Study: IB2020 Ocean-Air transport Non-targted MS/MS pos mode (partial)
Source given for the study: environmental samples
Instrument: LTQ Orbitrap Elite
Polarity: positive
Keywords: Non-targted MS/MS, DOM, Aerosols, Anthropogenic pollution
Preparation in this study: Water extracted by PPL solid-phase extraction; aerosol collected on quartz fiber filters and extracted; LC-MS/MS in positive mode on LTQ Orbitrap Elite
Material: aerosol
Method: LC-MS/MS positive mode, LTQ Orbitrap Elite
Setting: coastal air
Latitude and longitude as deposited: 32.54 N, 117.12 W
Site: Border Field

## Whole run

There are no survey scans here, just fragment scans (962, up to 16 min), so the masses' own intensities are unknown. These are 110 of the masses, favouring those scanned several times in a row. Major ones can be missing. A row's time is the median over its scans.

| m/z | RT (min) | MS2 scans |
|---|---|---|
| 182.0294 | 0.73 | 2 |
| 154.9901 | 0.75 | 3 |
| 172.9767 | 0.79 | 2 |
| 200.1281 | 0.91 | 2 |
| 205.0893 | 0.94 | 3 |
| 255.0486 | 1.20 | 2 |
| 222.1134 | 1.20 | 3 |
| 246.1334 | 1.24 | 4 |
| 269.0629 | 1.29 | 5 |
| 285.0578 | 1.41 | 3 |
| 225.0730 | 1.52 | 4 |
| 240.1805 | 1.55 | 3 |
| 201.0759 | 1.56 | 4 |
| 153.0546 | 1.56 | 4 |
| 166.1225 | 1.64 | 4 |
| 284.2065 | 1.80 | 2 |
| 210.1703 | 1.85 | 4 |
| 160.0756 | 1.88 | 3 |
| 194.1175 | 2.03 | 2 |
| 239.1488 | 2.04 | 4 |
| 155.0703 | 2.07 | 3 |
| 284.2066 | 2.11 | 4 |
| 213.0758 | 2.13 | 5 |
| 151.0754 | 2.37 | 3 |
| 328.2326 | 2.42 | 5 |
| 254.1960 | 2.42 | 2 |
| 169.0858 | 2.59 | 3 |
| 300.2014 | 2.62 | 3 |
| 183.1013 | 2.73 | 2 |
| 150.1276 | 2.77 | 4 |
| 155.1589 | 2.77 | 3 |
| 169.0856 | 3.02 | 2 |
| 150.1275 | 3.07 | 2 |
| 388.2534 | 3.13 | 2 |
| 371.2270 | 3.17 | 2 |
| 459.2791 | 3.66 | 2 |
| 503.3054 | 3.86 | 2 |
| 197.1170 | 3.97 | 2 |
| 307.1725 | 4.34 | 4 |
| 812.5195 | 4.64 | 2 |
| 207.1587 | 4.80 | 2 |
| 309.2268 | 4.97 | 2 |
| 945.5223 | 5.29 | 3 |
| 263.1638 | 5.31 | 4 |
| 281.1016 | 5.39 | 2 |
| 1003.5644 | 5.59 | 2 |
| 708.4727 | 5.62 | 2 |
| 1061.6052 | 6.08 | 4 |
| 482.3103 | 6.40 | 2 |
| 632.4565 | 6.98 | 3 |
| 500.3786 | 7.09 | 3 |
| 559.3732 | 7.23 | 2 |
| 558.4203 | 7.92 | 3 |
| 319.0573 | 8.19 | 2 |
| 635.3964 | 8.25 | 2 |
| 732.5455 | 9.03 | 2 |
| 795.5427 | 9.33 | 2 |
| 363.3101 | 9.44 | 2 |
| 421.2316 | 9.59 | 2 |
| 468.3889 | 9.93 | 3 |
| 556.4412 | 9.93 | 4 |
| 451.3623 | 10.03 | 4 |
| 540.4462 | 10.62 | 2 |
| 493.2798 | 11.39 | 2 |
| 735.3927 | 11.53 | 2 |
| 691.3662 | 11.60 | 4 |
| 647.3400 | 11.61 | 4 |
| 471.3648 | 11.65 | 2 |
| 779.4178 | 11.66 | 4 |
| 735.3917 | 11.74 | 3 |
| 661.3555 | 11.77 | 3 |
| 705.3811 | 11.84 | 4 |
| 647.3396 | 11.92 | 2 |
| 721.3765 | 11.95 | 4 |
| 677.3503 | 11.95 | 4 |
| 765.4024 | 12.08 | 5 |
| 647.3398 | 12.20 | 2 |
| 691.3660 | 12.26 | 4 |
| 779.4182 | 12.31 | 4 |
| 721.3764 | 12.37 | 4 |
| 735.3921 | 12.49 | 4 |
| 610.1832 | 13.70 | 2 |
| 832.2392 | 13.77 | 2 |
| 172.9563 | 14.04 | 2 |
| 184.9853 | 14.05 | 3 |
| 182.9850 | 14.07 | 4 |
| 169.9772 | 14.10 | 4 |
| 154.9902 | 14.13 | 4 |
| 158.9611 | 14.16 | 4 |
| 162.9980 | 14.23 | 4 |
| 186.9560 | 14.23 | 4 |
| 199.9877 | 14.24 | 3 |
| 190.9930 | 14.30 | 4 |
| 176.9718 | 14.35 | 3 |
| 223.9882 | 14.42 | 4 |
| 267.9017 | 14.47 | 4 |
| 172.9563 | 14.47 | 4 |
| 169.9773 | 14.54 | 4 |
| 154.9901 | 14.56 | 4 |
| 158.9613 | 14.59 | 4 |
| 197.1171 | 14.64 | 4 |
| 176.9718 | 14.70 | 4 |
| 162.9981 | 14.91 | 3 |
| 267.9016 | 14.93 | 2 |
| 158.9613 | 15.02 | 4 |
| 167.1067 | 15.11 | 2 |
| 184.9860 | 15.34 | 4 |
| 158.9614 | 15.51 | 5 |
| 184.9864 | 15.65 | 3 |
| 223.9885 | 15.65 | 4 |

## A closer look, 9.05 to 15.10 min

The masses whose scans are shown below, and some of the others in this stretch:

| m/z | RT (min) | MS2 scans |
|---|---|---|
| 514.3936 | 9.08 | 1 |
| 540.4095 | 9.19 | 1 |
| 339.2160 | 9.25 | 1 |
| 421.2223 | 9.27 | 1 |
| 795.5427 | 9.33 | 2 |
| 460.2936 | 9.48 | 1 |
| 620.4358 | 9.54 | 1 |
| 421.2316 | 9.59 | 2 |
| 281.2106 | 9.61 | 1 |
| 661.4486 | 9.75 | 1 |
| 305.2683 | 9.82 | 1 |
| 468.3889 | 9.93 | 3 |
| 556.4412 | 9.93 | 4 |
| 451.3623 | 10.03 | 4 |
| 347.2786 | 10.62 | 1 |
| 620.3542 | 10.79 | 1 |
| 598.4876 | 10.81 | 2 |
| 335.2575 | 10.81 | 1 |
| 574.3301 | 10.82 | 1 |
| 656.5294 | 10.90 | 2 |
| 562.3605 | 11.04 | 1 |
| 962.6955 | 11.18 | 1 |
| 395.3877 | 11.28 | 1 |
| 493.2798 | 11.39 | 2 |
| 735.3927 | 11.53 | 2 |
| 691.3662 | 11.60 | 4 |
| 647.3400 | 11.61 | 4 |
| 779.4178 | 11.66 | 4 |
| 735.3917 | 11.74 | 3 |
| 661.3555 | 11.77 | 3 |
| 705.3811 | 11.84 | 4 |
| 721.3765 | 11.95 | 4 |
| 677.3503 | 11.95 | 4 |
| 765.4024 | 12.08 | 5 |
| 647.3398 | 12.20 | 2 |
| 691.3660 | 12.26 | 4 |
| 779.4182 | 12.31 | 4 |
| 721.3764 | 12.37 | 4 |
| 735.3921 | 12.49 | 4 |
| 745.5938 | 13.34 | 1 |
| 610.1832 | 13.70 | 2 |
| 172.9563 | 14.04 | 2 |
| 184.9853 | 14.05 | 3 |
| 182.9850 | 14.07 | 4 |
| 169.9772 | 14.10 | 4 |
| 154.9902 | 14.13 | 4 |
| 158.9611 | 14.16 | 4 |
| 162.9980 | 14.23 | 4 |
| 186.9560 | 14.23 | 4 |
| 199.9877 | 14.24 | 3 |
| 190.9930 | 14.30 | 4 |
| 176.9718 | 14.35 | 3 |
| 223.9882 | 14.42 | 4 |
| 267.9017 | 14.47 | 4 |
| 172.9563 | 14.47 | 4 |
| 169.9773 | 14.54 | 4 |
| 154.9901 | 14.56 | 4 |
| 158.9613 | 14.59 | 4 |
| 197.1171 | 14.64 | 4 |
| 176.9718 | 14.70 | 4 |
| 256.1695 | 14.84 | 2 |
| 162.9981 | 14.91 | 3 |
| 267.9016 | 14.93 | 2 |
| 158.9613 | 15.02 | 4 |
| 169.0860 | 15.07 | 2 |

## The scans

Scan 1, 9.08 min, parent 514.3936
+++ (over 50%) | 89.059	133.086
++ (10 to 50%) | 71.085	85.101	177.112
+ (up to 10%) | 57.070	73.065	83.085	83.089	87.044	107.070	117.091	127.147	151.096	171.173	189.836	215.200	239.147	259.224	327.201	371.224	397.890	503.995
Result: C25H56NO9+; most likely C25H52O9 as [M+NH4]+. No structure assigned.
Peak formulas, by exact mass:
  327.201 = C14H31O8+
  177.112 = C8H17O4+
  133.086 = C6H13O3+
  127.147 = C9H19+
  117.091 = C6H13O2+
  107.070 = C4H11O3+
  89.059 = C4H9O2+
  87.044 = C4H7O2+
  85.101 = C6H13+
  71.085 = C5H11+
Structure candidates for C25H52O9 [M+NH4]+, most likely first:
  CCCCCCCCCOCCOCCOCCOCCOCCOCCOCCOCCO, p=46%
  CC(C)CCCCCCOCCOCCOCCOCCOCCOCCOCCOCCO (in silico), p=3%
  other, p=51%

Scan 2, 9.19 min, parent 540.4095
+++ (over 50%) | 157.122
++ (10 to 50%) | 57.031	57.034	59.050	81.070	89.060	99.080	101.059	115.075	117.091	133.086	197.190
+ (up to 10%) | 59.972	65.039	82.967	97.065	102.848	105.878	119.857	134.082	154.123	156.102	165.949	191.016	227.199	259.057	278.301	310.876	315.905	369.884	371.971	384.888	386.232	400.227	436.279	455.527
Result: C27H58NO9+; most likely C27H54O9 as [M+NH4]+. No structure assigned.
Peak formulas, by exact mass:
  197.190 = C13H25O+
  157.122 = C9H17O2+
  156.102 = C8H14NO2+
  154.123 = C9H16NO+
  133.086 = C6H13O3+
  117.091 = C6H13O2+
  115.075 = C6H11O2+
  101.059 = C5H9O2+
  99.080 = C6H11O+
  97.065 = C6H9O+
  89.060 = C4H9O2+
  81.070 = C6H9+
  65.039 = C5H5+
  59.050 = C3H7O+
  57.034 = C3H5O+
Structure candidates for C27H54O9 [M+NH4]+, most likely first:
  C=CCOCC(C)OCC(C)OCC(C)OCC(C)OCC(C)OCC(C)OCC(C)OCC(C)O (in silico), p=9%
  C=CCOC(C)COC(C)COC(C)COC(C)COC(C)COC(C)COC(C)COC(C)CO (in silico), p=8%
  other, p=83%

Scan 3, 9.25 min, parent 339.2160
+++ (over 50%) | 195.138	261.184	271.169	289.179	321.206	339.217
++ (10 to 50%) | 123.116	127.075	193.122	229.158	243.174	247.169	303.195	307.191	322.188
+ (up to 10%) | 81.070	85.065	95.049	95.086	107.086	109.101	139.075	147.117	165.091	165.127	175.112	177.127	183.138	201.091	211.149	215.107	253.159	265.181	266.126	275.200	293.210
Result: Ion formula C19H31O5+; adduct and structure open.
Peak formulas, by exact mass:
  339.217 = C19H31O5+ precursor
  321.206 = C19H29O4+ (H2O lost)
  307.191 = C18H27O4+ (CH4O lost)
  303.195 = C19H27O3+ (2 H2O lost)
  293.210 = C18H29O3+ (CH2O2 lost)
  289.179 = C18H25O3+
  275.200 = C18H27O2+ (CH2O2 + H2O lost)
  271.169 = C18H23O2+
  261.184 = C17H25O2+ (C2H6O3 lost)
  253.159 = C18H21O+
  247.169 = C16H23O2+ (C3H8O3 lost)
  243.174 = C17H23O+
  229.158 = C16H21O+
  195.138 = C12H19O2+
  193.122 = C12H17O2+
  183.138 = C11H19O2+
  177.127 = C12H17O+
  175.112 = C12H15O+
  165.127 = C11H17O+
  165.091 = C10H13O2+
  147.117 = C11H15+
  139.075 = C8H11O2+
  127.075 = C7H11O2+
  123.116 = C9H15+
  109.101 = C8H13+
  107.086 = C8H11+
  95.086 = C7H11+
  95.049 = C6H7O+
  85.065 = C5H9O+
  81.070 = C6H9+

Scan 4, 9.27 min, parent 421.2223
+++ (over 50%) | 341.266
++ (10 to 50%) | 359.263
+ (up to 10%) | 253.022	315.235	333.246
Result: C18H38NaO7S+; most likely C18H38O7S as [M+Na]+. No structure assigned.
Peak formulas, by exact mass:
  341.266 = C18H38NaO4+ (SO3 lost)
Structure candidates for C18H38O7S [M+Na]+, most likely first:
  2-[2-(2-dodecoxyethoxy)ethoxy]ethyl hydrogen sulfate, CCCCCCCCCCCCOCCOCCOCCOS(=O)(=O)O, p=48%
  other, p=52%

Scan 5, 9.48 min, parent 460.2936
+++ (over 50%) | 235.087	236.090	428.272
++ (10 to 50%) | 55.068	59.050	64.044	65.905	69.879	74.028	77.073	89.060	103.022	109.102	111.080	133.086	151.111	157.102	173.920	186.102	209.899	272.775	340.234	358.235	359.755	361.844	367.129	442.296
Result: Fragments with one fitting formula: 151.111 C10H15O+, 133.086 C6H13O3+, 111.080 C7H11O+, 89.060 C4H9O2+. Often a marker: 133.086 (polyethylene glycol unit), 89.060 (polyethylene glycol unit); isomers are possible. No confident formula. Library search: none.

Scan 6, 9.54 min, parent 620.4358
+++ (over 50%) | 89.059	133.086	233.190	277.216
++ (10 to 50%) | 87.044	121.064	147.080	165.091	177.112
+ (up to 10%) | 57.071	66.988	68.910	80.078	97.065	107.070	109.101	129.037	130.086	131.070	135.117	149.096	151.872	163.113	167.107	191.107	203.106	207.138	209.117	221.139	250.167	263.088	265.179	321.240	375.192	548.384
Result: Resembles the [M+NH4]+ spectrum of Nonoxynol-9 (CCCCCCCCCc1ccc(OCCOCCOCCOCCOCCOCCOCCOCCOCCO)cc1, m/z 634.4525); the precursor differs by -CH2. Likely C32H58O10, observed as [M+NH4]+. The scaffold is a hypothesis.
Peak formulas, by exact mass:
  277.216 = C18H29O2+
  233.190 = C16H25O+
  221.139 = C10H21O5+
  209.117 = C12H17O3+
  191.107 = C12H15O2+
  177.112 = C8H17O4+
  165.091 = C10H13O2+
  149.096 = C10H13O+
  147.080 = C10H11O+
  133.086 = C6H13O3+
  131.070 = C6H11O3+
  121.064 = C8H9O+
  107.070 = C4H11O3+
  89.059 = C4H9O2+
  87.044 = C4H7O2+
  57.071 = C4H9+

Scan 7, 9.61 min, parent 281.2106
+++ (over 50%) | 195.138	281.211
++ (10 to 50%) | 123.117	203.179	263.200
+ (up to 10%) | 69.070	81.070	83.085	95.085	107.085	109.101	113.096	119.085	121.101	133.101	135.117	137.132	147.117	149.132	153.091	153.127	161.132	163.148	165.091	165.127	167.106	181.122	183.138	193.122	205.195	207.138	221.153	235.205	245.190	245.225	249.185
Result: C17H29O3+; most likely C17H28O3 as [M+H]+. No structure assigned.
Peak formulas, by exact mass:
  281.211 = C17H29O3+ precursor
  263.200 = C17H27O2+ (H2O lost)
  245.190 = C17H25O+ (2 H2O lost)
  207.138 = C13H19O2+ (C4H10O lost)
  203.179 = C15H23+ (C2H6O3 lost)
  195.138 = C12H19O2+ (C5H10O lost)
  183.138 = C11H19O2+ (C6H10O lost)
  181.122 = C11H17O2+
  165.091 = C10H13O2+
  147.117 = C11H15+
  135.117 = C10H15+
  133.101 = C10H13+
  123.117 = C9H15+
  121.101 = C9H13+
  119.085 = C9H11+
  113.096 = C7H13O+
  109.101 = C8H13+
  95.085 = C7H11+
  81.070 = C6H9+
  69.070 = C5H9+

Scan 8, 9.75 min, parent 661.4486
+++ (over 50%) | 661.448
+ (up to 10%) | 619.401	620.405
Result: C33H66NaO11+; most likely C33H66O11 as [M+Na]+. No structure assigned. Class: Organooxygen compounds. This ion alone may not settle the call.
Peak formulas, by exact mass:
  661.448 = C33H66NaO11+ precursor
  619.401 = C30H60NaO11+ (C3H6 lost)

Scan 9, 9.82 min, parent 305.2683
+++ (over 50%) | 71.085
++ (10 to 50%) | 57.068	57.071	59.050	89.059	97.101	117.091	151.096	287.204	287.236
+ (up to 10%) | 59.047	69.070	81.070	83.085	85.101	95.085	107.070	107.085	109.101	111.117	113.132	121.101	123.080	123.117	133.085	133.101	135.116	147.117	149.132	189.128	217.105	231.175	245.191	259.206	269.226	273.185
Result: C17H37O4+; most likely C17H36O4 as [M+H]+. No structure assigned.
Peak formulas, by exact mass:
  151.096 = C6H15O4+
  149.132 = C11H17+
  147.117 = C11H15+
  135.116 = C10H15+
  133.101 = C10H13+
  123.117 = C9H15+
  121.101 = C9H13+
  117.091 = C6H13O2+
  113.132 = C8H17+
  111.117 = C8H15+
  109.101 = C8H13+
  107.070 = C4H11O3+
  97.101 = C7H13+
  95.085 = C7H11+
  85.101 = C6H13+
  83.085 = C6H11+
  71.085 = C5H11+
  69.070 = C5H9+
  59.050 = C3H7O+
  57.071 = C4H9+
Structure candidates for C17H36O4 [M+H]+, most likely first:
  CCCCC(CC)COCC(C)OCC(C)OCC(C)O, p=9%
  2-[2-(2-undecoxyethoxy)ethoxy]ethanol, CCCCCCCCCCCOCCOCCOCCO, p=7%
  2-[2-[2-(2-ethylhexoxy)propoxy]propoxy]propan-1-ol, CCCCC(CC)COC(C)COC(C)COC(C)CO, p=6%
  other, p=78%

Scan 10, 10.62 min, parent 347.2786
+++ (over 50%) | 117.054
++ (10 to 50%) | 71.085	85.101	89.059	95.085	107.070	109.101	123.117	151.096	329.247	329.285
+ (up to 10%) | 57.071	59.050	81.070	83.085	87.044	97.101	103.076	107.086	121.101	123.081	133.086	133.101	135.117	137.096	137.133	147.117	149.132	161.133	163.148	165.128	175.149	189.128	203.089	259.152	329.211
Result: C19H39O5+; most likely C19H38O5 as [M+H]+. No structure assigned.
Peak formulas, by exact mass:
  165.128 = C11H17O+
  163.148 = C12H19+
  161.133 = C12H17+
  151.096 = C6H15O4+
  149.132 = C11H17+
  147.117 = C11H15+
  137.133 = C10H17+
  137.096 = C9H13O+
  135.117 = C10H15+
  133.101 = C10H13+
  123.117 = C9H15+
  123.081 = C8H11O+
  121.101 = C9H13+
  117.054 = C5H9O3+
  109.101 = C8H13+
  107.086 = C8H11+
  107.070 = C4H11O3+
  103.076 = C5H11O2+
  97.101 = C7H13+
  95.085 = C7H11+
  87.044 = C4H7O2+
  85.101 = C6H13+
  83.085 = C6H11+
  81.070 = C6H9+
  71.085 = C5H11+
  59.050 = C3H7O+
  57.071 = C4H9+
Structure candidates for C19H38O5 [M+H]+, most likely first:
  methyl 2-[2-(2-dodecoxyethoxy)ethoxy]acetate, CCCCCCCCCCCCOCCOCCOCC(=O)OC, p=39%
  dodecyl 2-[2-(2-methoxyethoxy)ethoxy]acetate, CCCCCCCCCCCCOC(=O)COCCOCCOC, p=4%
  other, p=57%

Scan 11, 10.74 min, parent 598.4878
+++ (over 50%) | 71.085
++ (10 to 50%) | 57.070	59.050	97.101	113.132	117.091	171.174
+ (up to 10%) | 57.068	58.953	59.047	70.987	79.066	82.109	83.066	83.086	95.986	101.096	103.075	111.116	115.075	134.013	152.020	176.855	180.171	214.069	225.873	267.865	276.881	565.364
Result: C31H68NO9+; most likely C31H64O9 as [M+NH4]+. No structure assigned.
Peak formulas, by exact mass:
  171.174 = C11H23O+
  117.091 = C6H13O2+
  115.075 = C6H11O2+
  113.132 = C8H17+
  111.116 = C8H15+
  103.075 = C5H11O2+
  101.096 = C6H13O+
  97.101 = C7H13+
  83.086 = C6H11+
  71.085 = C5H11+
  59.050 = C3H7O+
  57.070 = C4H9+

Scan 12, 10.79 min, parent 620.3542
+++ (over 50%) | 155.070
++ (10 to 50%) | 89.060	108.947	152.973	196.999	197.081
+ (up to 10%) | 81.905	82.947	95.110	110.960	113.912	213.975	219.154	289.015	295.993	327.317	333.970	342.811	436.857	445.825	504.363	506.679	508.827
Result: Fragments with one fitting formula: 155.070 C8H11O3+, 89.060 C4H9O2+. No confident formula. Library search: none.

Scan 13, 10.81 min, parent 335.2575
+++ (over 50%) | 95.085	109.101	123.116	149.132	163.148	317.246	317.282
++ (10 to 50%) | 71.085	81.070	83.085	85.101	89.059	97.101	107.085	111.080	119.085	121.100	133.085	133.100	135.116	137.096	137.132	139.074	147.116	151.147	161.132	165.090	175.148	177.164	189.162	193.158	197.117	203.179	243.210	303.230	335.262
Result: C21H35O3+; most likely C21H34O3 as [M+H]+. No structure assigned.
Peak formulas, by exact mass:
  317.246 = C21H33O2+ (H2O lost)
  243.210 = C18H27+ (C3H8O3 lost)
  203.179 = C15H23+
  197.117 = C11H17O3+
  193.158 = C13H21O+
  189.162 = C14H21+
  177.164 = C13H21+
  175.148 = C13H19+
  165.090 = C10H13O2+
  163.148 = C12H19+
  161.132 = C12H17+
  151.147 = C11H19+
  149.132 = C11H17+
  147.116 = C11H15+
  139.074 = C8H11O2+
  137.132 = C10H17+
  137.096 = C9H13O+
  135.116 = C10H15+
  133.100 = C10H13+
  123.116 = C9H15+
  121.100 = C9H13+
  119.085 = C9H11+
  111.080 = C7H11O+
  109.101 = C8H13+
  107.085 = C8H11+
  97.101 = C7H13+
  95.085 = C7H11+
  85.101 = C6H13+
  83.085 = C6H11+
  81.070 = C6H9+
  71.085 = C5H11+
Structure candidates for C21H34O3 [M+H]+, most likely first:
  Grindelic acid methyl ester, COC(=O)CC1(C)CCC2(O1)C(C)=CCC1C(C)(C)CCCC12C, p=48%
  COC(=O)CC1(C)CC2C3=C(CCC(C)C2(C)O1)C(C)(C)CCC3, p=4%
  other, p=48%

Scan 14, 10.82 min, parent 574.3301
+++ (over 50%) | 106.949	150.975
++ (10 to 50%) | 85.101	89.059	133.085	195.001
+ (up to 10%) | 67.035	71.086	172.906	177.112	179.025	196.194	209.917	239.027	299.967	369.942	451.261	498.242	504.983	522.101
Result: Best ion formula, uncertain: C26H57BrNO7+.
Peak formulas, by exact mass:
  239.027 = C8H16BrO3+
  195.001 = C6H12BrO2+
  150.975 = C4H8BrO+
  106.949 = C2H4Br+
  85.101 = C6H13+
  71.086 = C5H11+

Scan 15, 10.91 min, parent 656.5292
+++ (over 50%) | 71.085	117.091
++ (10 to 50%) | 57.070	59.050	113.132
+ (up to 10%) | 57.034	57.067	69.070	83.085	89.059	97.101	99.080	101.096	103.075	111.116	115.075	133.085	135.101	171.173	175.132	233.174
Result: C34H74NO10+; most likely C34H70O10 as [M+NH4]+. No structure assigned.
Peak formulas, by exact mass:
  233.174 = C12H25O4+
  175.132 = C9H19O3+
  171.173 = C11H23O+
  135.101 = C6H15O3+
  117.091 = C6H13O2+
  115.075 = C6H11O2+
  113.132 = C8H17+
  111.116 = C8H15+
  103.075 = C5H11O2+
  101.096 = C6H13O+
  97.101 = C7H13+
  83.085 = C6H11+
  71.085 = C5H11+
  69.070 = C5H9+
  59.050 = C3H7O+
  57.070 = C4H9+
  57.034 = C3H5O+

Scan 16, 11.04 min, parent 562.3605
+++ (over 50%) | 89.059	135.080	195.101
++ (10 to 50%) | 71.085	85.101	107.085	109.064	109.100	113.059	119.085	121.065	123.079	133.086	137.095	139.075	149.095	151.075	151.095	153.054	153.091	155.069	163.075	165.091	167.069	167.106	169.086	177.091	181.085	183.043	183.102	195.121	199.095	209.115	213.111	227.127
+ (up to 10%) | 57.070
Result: Candidate ion formulas, none certain: C27H53N3O7P+, score 0.75. Under C27H53N3O7P+: peaks explained: 227.127 C12H19O4+, 213.111 C11H17O4+, 195.101 C11H15O3+, 183.102 C10H15O3+, 183.043 C12H7O2+, 181.085 C10H13O3+, 177.091 C11H13O2+, 169.086 C9H13O3+, 167.106 C10H15O2+, 165.091 C10H13O2+, 163.075 C10H11O2+, 153.091 C9H13O2+, 153.054 C8H9O3+, 151.095 C6H15O4+, 151.075 C9H11O2+, 149.095 C10H13O+, 139.075 C8H11O2+, 137.095 C9H13O+, 135.080 C9H11O+, 123.079 C8H11O+, 121.065 C8H9O+, 119.085 C9H11+, 113.059 C6H9O2+, 109.100 C8H13+, 109.064 C7H9O+, 107.085 C8H11+, 85.101 C6H13+, 71.085 C5H11+, 57.070 C4H9+. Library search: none.

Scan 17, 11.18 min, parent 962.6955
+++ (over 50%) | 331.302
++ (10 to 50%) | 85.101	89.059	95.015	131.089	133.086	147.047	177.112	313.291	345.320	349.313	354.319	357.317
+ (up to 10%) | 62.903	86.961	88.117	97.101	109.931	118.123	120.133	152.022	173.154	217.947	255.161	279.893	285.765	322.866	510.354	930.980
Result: Fragments with one fitting formula: 173.154 C10H21O2+, 133.086 C6H13O3+, 97.101 C7H13+, 89.059 C4H9O2+, 85.101 C6H13+. Often a marker: 133.086 (polyethylene glycol unit), 89.059 (polyethylene glycol unit); isomers are possible. No confident formula. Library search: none.

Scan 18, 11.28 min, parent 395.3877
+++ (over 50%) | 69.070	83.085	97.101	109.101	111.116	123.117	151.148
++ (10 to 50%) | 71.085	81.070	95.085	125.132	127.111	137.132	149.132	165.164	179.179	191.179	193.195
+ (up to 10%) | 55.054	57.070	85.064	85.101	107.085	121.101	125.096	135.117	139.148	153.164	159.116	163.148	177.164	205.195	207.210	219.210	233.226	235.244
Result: C26H51O2+; most likely C26H50O2 as [M+H]+. No structure assigned.
Peak formulas, by exact mass:
  207.210 = C15H27+
  205.195 = C15H25+
  193.195 = C14H25+
  191.179 = C14H23+
  179.179 = C13H23+
  177.164 = C13H21+
  165.164 = C12H21+
  163.148 = C12H19+
  151.148 = C11H19+
  149.132 = C11H17+
  139.148 = C10H19+
  137.132 = C10H17+
  135.117 = C10H15+
  127.111 = C8H15O+
  125.132 = C9H17+
  123.117 = C9H15+
  121.101 = C9H13+
  111.116 = C8H15+
  109.101 = C8H13+
  107.085 = C8H11+
  97.101 = C7H13+
  95.085 = C7H11+
  85.101 = C6H13+
  85.064 = C5H9O+
  83.085 = C6H11+
  81.070 = C6H9+
  71.085 = C5H11+
  69.070 = C5H9+
  57.070 = C4H9+

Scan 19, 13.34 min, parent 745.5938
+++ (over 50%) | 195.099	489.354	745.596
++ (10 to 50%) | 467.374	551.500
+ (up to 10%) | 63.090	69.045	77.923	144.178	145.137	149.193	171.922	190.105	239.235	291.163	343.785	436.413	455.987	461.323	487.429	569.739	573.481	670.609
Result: C44H82NaO7+; most likely C44H82O7 as [M+Na]+. No structure assigned. Class: Glycerolipids.
Peak formulas, by exact mass:
  745.596 = C44H82NaO7+ precursor
  489.354 = C28H50NaO5+
  461.323 = C26H46NaO5+
  195.099 = C9H16NaO3+
Structure candidates for C44H82O7 [M+Na]+, most likely first:
  CCCCCCCCCCCCCCCC(=O)OCC(COC(=O)CCCCCCCCCCCCCCC)OC(=O)CC(C)C(C)C(C)C=O, p=5%
  other, p=95%

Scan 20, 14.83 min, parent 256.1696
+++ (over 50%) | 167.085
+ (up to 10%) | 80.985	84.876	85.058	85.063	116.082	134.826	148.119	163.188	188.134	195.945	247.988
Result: Best ion formula, uncertain: C17H22NO+.
Peak formulas, by exact mass:
  167.085 = C13H11+ (C4H11NO lost)

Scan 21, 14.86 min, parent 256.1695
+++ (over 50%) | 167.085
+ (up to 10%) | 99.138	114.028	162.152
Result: Ion formula C17H22NO+; adduct and structure open.
Peak formulas, by exact mass:
  167.085 = C13H11+ (C4H11NO lost)

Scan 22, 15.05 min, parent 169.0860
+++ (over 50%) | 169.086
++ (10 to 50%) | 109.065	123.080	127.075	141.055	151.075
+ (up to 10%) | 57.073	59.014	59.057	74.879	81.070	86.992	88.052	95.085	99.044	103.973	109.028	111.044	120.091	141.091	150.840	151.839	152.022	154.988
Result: C9H13O3+; most likely C9H12O3 as [M+H]+. No structure assigned.
Peak formulas, by exact mass:
  169.086 = C9H13O3+ precursor
  151.075 = C9H11O2+ (H2O lost)
  141.091 = C8H13O2+ (CO lost)
  141.055 = C7H9O3+ (C2H4 lost)
  127.075 = C7H11O2+ (C2H2O lost)
  123.080 = C8H11O+ (CH2O2 lost)
  111.044 = C6H7O2+ (C3H6O lost)
  109.065 = C7H9O+ (C2H4O2 lost)
  109.028 = C6H5O2+ (C3H8O lost)
  99.044 = C5H7O2+ (C4H6O lost)
  95.085 = C7H11+ (C2H2O3 lost)
  81.070 = C6H9+ (C3H4O3 lost)
Structure candidates for C9H12O3 [M+H]+, most likely first:
  3-methyl-2-(3-oxobutyl)-2H-furan-5-one, CC(=O)CCC1OC(=O)C=C1C, p=11%
  3,5-dimethyl-5-(2-oxopropyl)furan-2-one, CC(=O)CC1(C)C=C(C)C(=O)O1, p=4%
  8-oxaspiro[4.5]decane-7,9-dione, O=C1CC2(CCCC2)CC(=O)O1, p=3%
  other, p=82%

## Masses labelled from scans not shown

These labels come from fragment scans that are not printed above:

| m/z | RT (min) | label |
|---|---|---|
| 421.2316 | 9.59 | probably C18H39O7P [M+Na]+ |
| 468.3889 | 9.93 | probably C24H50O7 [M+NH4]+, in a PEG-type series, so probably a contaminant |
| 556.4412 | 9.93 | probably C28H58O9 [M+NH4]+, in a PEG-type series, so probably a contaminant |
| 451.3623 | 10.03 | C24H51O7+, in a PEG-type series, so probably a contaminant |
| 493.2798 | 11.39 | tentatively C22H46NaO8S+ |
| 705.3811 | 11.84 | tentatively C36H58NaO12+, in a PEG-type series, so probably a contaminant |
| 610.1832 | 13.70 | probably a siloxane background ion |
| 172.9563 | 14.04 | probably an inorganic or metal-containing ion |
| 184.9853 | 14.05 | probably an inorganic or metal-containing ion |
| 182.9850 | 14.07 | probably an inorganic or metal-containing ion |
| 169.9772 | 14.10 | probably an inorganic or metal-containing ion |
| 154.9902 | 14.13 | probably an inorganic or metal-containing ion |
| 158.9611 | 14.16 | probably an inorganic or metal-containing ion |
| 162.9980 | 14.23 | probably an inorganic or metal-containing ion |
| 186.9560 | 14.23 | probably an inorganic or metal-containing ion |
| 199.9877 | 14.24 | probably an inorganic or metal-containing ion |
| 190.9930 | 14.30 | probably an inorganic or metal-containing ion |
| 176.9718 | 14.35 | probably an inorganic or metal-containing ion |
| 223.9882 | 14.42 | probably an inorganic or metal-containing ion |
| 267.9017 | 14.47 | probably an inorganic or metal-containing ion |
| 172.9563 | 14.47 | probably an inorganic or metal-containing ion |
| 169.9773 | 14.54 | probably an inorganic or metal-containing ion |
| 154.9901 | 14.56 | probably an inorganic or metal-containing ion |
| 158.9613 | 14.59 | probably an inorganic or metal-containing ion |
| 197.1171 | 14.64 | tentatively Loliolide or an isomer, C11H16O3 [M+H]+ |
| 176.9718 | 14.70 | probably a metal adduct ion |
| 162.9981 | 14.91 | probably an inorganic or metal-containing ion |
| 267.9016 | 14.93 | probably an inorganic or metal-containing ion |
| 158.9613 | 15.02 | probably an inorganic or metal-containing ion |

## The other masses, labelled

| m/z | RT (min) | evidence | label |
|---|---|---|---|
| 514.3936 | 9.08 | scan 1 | probably C25H52O9 [M+NH4]+ |
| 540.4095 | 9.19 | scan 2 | probably C27H54O9 [M+NH4]+ |
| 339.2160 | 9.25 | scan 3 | C19H31O5+ |
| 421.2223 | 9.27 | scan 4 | probably C18H38O7S [M+Na]+ |
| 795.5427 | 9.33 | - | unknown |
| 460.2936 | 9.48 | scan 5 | unknown |
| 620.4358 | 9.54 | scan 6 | probably C32H58O10 [M+NH4]+ |
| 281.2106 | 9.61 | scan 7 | probably C17H28O3 [M+H]+ |
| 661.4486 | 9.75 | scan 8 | probably C33H66O11 [M+Na]+ |
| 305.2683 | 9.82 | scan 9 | probably C17H36O4 [M+H]+ |
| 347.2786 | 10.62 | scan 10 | probably C19H38O5 [M+H]+ |
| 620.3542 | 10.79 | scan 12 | unknown |
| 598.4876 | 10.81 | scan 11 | probably C31H64O9 [M+NH4]+ |
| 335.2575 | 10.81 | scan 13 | probably C21H34O3 [M+H]+ |
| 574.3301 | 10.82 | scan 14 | tentatively C26H57BrNO7+ |
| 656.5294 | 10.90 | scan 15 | probably C34H70O10 [M+NH4]+ |
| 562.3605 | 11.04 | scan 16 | unknown |
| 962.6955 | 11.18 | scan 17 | unknown |
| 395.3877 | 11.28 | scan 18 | probably C26H50O2 [M+H]+ |
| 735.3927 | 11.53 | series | likely a PEG-type polymer or detergent, in a series 44.026 Da apart in neutral mass |
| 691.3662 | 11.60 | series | likely a PEG-type polymer or detergent, in a series 44.026 Da apart in neutral mass |
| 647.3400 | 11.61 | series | likely a PEG-type polymer or detergent, in a series 44.026 Da apart in neutral mass |
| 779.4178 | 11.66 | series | likely a PEG-type polymer or detergent, in a series 44.026 Da apart in neutral mass |
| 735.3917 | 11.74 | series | likely a PEG-type polymer or detergent, in a series 44.026 Da apart in neutral mass |
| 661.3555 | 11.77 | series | likely a PEG-type polymer or detergent, in a series 44.026 Da apart in neutral mass |
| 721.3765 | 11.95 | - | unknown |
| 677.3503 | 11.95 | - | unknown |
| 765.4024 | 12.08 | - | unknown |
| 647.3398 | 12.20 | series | likely a PEG-type polymer or detergent, in a series 44.026 Da apart in neutral mass |
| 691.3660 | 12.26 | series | likely a PEG-type polymer or detergent, in a series 44.026 Da apart in neutral mass |
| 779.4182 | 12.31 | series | likely a PEG-type polymer or detergent, in a series 44.026 Da apart in neutral mass |
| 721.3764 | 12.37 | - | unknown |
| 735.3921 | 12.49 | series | likely a PEG-type polymer or detergent, in a series 44.026 Da apart in neutral mass |
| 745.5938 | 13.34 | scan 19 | probably C44H82O7 [M+Na]+ |
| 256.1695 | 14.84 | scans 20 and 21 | tentatively C17H22NO+ |
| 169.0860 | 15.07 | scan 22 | probably C9H12O3 [M+H]+ |